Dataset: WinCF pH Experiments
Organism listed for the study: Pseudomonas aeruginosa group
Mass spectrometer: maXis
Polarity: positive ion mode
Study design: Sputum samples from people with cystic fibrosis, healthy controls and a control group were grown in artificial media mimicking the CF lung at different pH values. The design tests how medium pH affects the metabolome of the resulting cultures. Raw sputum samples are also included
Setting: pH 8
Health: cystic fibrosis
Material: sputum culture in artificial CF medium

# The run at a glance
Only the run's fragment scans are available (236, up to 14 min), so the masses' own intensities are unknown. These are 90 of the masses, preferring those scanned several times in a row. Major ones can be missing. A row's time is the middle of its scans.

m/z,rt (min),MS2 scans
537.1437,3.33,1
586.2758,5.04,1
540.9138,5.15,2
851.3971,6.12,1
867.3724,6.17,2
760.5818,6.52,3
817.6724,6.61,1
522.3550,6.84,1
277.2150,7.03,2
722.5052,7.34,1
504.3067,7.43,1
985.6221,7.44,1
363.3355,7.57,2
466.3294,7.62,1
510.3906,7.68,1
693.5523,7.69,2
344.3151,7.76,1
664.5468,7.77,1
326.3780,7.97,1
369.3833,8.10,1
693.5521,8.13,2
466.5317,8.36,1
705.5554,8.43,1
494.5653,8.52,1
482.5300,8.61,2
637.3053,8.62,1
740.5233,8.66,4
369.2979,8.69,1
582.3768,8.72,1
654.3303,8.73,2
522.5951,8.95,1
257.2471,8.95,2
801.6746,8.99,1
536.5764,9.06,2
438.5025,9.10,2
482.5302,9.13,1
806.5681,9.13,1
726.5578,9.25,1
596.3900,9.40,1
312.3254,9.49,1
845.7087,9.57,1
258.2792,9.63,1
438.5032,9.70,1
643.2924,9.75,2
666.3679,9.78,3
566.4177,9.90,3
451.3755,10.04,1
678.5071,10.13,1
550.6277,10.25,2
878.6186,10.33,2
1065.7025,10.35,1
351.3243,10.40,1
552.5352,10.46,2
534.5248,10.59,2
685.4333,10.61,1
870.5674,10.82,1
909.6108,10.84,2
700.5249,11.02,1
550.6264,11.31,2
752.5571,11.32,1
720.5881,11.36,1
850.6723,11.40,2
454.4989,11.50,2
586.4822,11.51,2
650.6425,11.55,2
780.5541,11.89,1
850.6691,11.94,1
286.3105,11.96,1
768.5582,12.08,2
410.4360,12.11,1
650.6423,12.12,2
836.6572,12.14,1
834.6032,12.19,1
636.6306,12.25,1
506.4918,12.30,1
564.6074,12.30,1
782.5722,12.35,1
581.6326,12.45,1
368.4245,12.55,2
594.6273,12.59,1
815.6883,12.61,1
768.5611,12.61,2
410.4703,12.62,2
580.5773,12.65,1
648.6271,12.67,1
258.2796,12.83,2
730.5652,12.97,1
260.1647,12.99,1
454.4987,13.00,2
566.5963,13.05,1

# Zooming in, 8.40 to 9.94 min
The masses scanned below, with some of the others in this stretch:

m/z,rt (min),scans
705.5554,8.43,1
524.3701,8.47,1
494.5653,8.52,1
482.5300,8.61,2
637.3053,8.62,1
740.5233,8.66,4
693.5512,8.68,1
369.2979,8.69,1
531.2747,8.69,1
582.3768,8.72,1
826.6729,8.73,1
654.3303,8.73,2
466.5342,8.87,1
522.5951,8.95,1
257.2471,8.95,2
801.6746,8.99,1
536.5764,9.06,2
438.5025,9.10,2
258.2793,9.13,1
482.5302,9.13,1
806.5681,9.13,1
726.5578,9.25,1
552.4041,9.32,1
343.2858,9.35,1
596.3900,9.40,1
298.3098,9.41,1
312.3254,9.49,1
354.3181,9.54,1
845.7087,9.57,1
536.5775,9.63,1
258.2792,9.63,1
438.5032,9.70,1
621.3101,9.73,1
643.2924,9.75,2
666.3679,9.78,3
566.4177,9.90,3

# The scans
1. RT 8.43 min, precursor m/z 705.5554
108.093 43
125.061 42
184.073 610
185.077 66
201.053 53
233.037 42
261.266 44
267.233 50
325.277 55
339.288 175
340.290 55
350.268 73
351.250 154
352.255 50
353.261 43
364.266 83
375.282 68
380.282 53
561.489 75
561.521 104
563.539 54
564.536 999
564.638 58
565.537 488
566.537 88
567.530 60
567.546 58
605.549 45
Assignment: Ion formula C38H78N2O7P+; adduct and structure open.
Fragment ions:
- 567.546 C35H71N2O3+
- 567.530 C36H71O4+
- 564.536 C36H70NO3+
- 350.268 C21H36NO3+
- 339.288 C21H39O3+
- 267.233 C17H31O2+
- 201.053 C5H14O6P+
- 184.073 C5H15NO4P+

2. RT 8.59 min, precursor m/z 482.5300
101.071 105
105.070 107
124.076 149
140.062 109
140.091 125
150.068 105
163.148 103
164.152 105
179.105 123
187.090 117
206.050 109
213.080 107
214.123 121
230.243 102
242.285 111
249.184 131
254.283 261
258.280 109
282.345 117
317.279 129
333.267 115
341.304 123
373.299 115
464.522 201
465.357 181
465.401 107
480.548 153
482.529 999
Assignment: Ion formula C32H68NO+; adduct and structure open. A better scan would help confirm this.

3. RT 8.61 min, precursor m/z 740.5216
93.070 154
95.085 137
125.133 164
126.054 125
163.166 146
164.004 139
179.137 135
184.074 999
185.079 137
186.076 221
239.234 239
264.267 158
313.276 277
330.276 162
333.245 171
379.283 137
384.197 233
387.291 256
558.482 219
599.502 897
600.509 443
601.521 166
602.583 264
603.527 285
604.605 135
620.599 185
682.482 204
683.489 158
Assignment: Ion formula C41H75NO8P+; adduct and structure open.
Fragment ions:
- 683.489 C38H70NO7P+•
- 682.482 C38H69NO7P+ (loss of C3H6O)
- 601.521 C39H69O4+
- 599.502 C39H67O4+
- 387.291 C25H39O3+
- 379.283 C23H39O4+
- 333.245 C24H31N+•
- 313.276 C22H35N+•
- 264.267 C18H34N+
- 184.074 C5H15NO4P+
- 125.133 C9H17+
- 95.085 C7H11+
- 93.070 C7H9+

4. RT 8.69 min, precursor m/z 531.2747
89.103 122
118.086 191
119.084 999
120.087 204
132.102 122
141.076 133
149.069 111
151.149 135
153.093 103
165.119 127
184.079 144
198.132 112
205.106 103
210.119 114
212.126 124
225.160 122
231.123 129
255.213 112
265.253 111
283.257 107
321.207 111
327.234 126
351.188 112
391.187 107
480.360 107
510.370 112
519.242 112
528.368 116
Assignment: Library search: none. No confident formula. Low-mass fragments fit 141.076 C5H9N4O+, 132.102 C6H14NO2+, 118.086 C5H12NO2+.

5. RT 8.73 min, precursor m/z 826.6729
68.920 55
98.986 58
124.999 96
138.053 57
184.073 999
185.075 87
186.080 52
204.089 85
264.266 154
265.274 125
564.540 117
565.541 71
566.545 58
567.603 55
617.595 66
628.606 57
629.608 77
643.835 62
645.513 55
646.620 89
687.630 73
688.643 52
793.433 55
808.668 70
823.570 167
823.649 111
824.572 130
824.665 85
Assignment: ether phosphatidylcholine; PC O-40:3; C48H92NO7P; [M+H]+.
Fragment ions:
- 687.630 C45H83O4+
- 617.595 C38H82O3P+
- 184.073 C5H15NO4P+
- 124.999 C2H6O4P+

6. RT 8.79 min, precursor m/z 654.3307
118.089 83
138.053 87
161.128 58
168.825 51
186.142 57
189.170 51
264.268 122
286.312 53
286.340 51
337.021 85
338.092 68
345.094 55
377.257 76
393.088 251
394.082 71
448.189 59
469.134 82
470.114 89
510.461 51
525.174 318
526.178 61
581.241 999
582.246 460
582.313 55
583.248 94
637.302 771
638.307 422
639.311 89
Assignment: Tentative composition C33H54NO8P2+. The call may need more than this one scan.
Fragment ions:
- 637.302 C33H51O8P2+ (loss of NH3)
- 582.313 C30H50NO6P2+ (loss of C3H4O2)
- 581.241 C29H43O8P2+ (loss of C4H11N)
- 470.114 C20H26NO8P2+
- 394.082 C14H22NO8P2+
- 286.312 C18H40NO+
- 264.268 C18H34N+

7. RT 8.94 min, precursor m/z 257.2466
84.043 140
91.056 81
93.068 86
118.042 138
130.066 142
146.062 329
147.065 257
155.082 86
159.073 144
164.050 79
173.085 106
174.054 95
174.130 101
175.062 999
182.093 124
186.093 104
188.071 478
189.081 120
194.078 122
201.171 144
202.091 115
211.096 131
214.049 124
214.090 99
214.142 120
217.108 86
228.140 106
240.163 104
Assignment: Tentative composition C16H33O2+. A better scan would help confirm this. Much of the strong signal is not assigned to this ion.

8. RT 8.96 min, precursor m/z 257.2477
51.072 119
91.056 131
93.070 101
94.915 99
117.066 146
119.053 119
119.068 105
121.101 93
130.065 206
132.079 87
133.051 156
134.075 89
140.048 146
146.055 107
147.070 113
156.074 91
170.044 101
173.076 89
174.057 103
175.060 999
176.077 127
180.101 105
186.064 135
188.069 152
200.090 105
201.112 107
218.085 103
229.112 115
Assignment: Tentative composition C16H33O2+. Much of the strong signal is not assigned to this ion.

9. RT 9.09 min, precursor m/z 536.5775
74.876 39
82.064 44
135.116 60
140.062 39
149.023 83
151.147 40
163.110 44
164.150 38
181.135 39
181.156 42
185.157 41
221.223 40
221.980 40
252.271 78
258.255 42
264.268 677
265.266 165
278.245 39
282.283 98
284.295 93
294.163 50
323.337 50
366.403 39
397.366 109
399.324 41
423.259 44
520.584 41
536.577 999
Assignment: Tentative composition C36H74NO+. A better scan would help confirm this.
Fragment ions:
- 536.577 C36H74NO+ (precursor)
- 284.295 C18H38NO+
- 264.268 C18H34N+

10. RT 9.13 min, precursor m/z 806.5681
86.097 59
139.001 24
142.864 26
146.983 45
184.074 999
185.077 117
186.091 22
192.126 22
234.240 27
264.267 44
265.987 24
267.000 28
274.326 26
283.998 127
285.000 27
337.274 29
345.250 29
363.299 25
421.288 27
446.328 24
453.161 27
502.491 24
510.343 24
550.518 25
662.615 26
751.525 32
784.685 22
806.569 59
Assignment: Likely formula C46H80NO8P ([M+H]+, ion C46H81NO8P+). Likely class: Glycerophospholipids.
Fragment ions:
- 806.569 C46H81NO8P+ (precursor)
- 264.267 C18H34N+
- 184.074 C5H15NO4P+
- 86.097 C5H12N+

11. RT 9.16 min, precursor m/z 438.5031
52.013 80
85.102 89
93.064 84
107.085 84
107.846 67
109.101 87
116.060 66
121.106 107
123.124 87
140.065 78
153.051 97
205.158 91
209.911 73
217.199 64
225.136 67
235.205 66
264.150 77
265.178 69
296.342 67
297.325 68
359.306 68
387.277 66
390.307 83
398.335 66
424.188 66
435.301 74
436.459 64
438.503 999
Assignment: Tentative composition C30H64N+. A better scan would help confirm this.

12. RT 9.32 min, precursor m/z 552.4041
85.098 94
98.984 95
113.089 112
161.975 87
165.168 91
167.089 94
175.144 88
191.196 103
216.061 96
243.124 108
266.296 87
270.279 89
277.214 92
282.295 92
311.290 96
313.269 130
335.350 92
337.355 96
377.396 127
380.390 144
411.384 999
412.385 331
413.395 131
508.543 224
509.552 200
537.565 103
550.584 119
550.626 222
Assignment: Tentative composition C28H59NO7P+.

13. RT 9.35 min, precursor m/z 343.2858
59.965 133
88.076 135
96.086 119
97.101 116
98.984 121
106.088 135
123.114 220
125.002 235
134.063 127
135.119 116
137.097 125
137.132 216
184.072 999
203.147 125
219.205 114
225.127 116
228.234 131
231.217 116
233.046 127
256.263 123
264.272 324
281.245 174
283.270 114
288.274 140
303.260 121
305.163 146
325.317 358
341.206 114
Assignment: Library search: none. No confident formula. Low-mass fragments fit 137.132 C10H17+, 97.101 C7H13+, 88.076 C4H10NO+.

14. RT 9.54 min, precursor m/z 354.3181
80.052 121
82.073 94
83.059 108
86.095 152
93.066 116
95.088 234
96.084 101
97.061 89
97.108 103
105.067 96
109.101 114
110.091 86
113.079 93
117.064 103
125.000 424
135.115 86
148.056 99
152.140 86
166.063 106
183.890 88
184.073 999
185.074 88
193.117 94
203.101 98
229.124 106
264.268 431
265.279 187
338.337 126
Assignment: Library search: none. No confident formula. Low-mass fragments fit 109.101 C8H13+.

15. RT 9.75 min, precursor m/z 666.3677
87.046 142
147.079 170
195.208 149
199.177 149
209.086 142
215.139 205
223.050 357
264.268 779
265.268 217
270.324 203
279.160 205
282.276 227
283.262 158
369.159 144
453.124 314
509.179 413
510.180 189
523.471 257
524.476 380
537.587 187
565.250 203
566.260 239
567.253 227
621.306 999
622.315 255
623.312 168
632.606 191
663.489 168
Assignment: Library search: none. No confident formula. Mass differences fit C2H7N to 621.306.

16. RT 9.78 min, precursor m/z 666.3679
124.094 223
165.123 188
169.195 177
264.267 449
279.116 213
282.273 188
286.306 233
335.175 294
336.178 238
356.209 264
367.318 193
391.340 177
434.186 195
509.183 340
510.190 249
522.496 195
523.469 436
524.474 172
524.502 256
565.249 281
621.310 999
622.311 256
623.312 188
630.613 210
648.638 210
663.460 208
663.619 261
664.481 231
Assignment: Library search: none. No confident formula. Mass differences fit C2H7N to 621.310. Low-mass fragments fit 169.195 C12H25+.

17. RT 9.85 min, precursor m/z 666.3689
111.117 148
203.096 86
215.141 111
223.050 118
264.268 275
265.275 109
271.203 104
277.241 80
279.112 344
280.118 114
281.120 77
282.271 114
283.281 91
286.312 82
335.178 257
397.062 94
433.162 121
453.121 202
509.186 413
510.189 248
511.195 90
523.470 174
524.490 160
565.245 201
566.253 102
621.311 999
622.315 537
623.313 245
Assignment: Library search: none. No confident formula. Mass differences fit C2H7N to 621.311. Low-mass fragments fit 111.117 C8H15+.

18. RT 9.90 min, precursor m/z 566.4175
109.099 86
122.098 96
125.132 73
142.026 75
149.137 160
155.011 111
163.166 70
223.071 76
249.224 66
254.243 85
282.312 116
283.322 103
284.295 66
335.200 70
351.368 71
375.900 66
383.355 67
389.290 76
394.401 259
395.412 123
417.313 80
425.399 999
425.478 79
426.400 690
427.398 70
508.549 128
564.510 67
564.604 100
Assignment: Level 3: LPE 24:0 | C29H60NO7P | [M+H]+.
Fragment ions:
- 425.399 C27H53O3+
- 417.313 C23H46O4P+
- 335.200 C16H32O5P+
- 284.295 C18H38NO+
- 142.026 C2H9NO4P+
- 125.132 C9H17+

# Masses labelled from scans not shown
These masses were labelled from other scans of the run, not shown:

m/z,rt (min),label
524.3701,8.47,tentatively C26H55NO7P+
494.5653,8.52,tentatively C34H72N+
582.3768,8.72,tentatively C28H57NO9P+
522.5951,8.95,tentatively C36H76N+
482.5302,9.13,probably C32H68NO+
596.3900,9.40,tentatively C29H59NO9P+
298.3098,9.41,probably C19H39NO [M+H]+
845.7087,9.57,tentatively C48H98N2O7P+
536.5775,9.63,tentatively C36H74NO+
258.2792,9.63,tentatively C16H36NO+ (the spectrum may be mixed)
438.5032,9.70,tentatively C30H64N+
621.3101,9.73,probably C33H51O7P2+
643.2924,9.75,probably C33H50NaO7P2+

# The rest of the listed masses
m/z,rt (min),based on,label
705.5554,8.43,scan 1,C38H78N2O7P+
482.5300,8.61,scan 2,probably C32H68NO+
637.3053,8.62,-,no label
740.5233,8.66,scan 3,C41H75NO8P+
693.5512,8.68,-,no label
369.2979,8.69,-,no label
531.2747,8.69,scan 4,no label
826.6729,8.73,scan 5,"PC O-40:3, C48H92NO7P [M+H]+"
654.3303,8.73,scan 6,tentatively C33H54NO8P2+
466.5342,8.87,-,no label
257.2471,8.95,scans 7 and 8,tentatively C16H33O2+ (the spectrum may be mixed)
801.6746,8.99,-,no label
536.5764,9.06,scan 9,tentatively C36H74NO+
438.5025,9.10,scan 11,tentatively C30H64N+
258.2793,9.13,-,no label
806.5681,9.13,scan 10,probably C46H80NO8P [M+H]+
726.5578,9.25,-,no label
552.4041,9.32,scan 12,tentatively C28H59NO7P+
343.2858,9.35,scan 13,no label
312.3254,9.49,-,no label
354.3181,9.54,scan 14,no label
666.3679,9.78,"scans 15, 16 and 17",no label
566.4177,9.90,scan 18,"LPE 24:0, C29H60NO7P [M+H]+"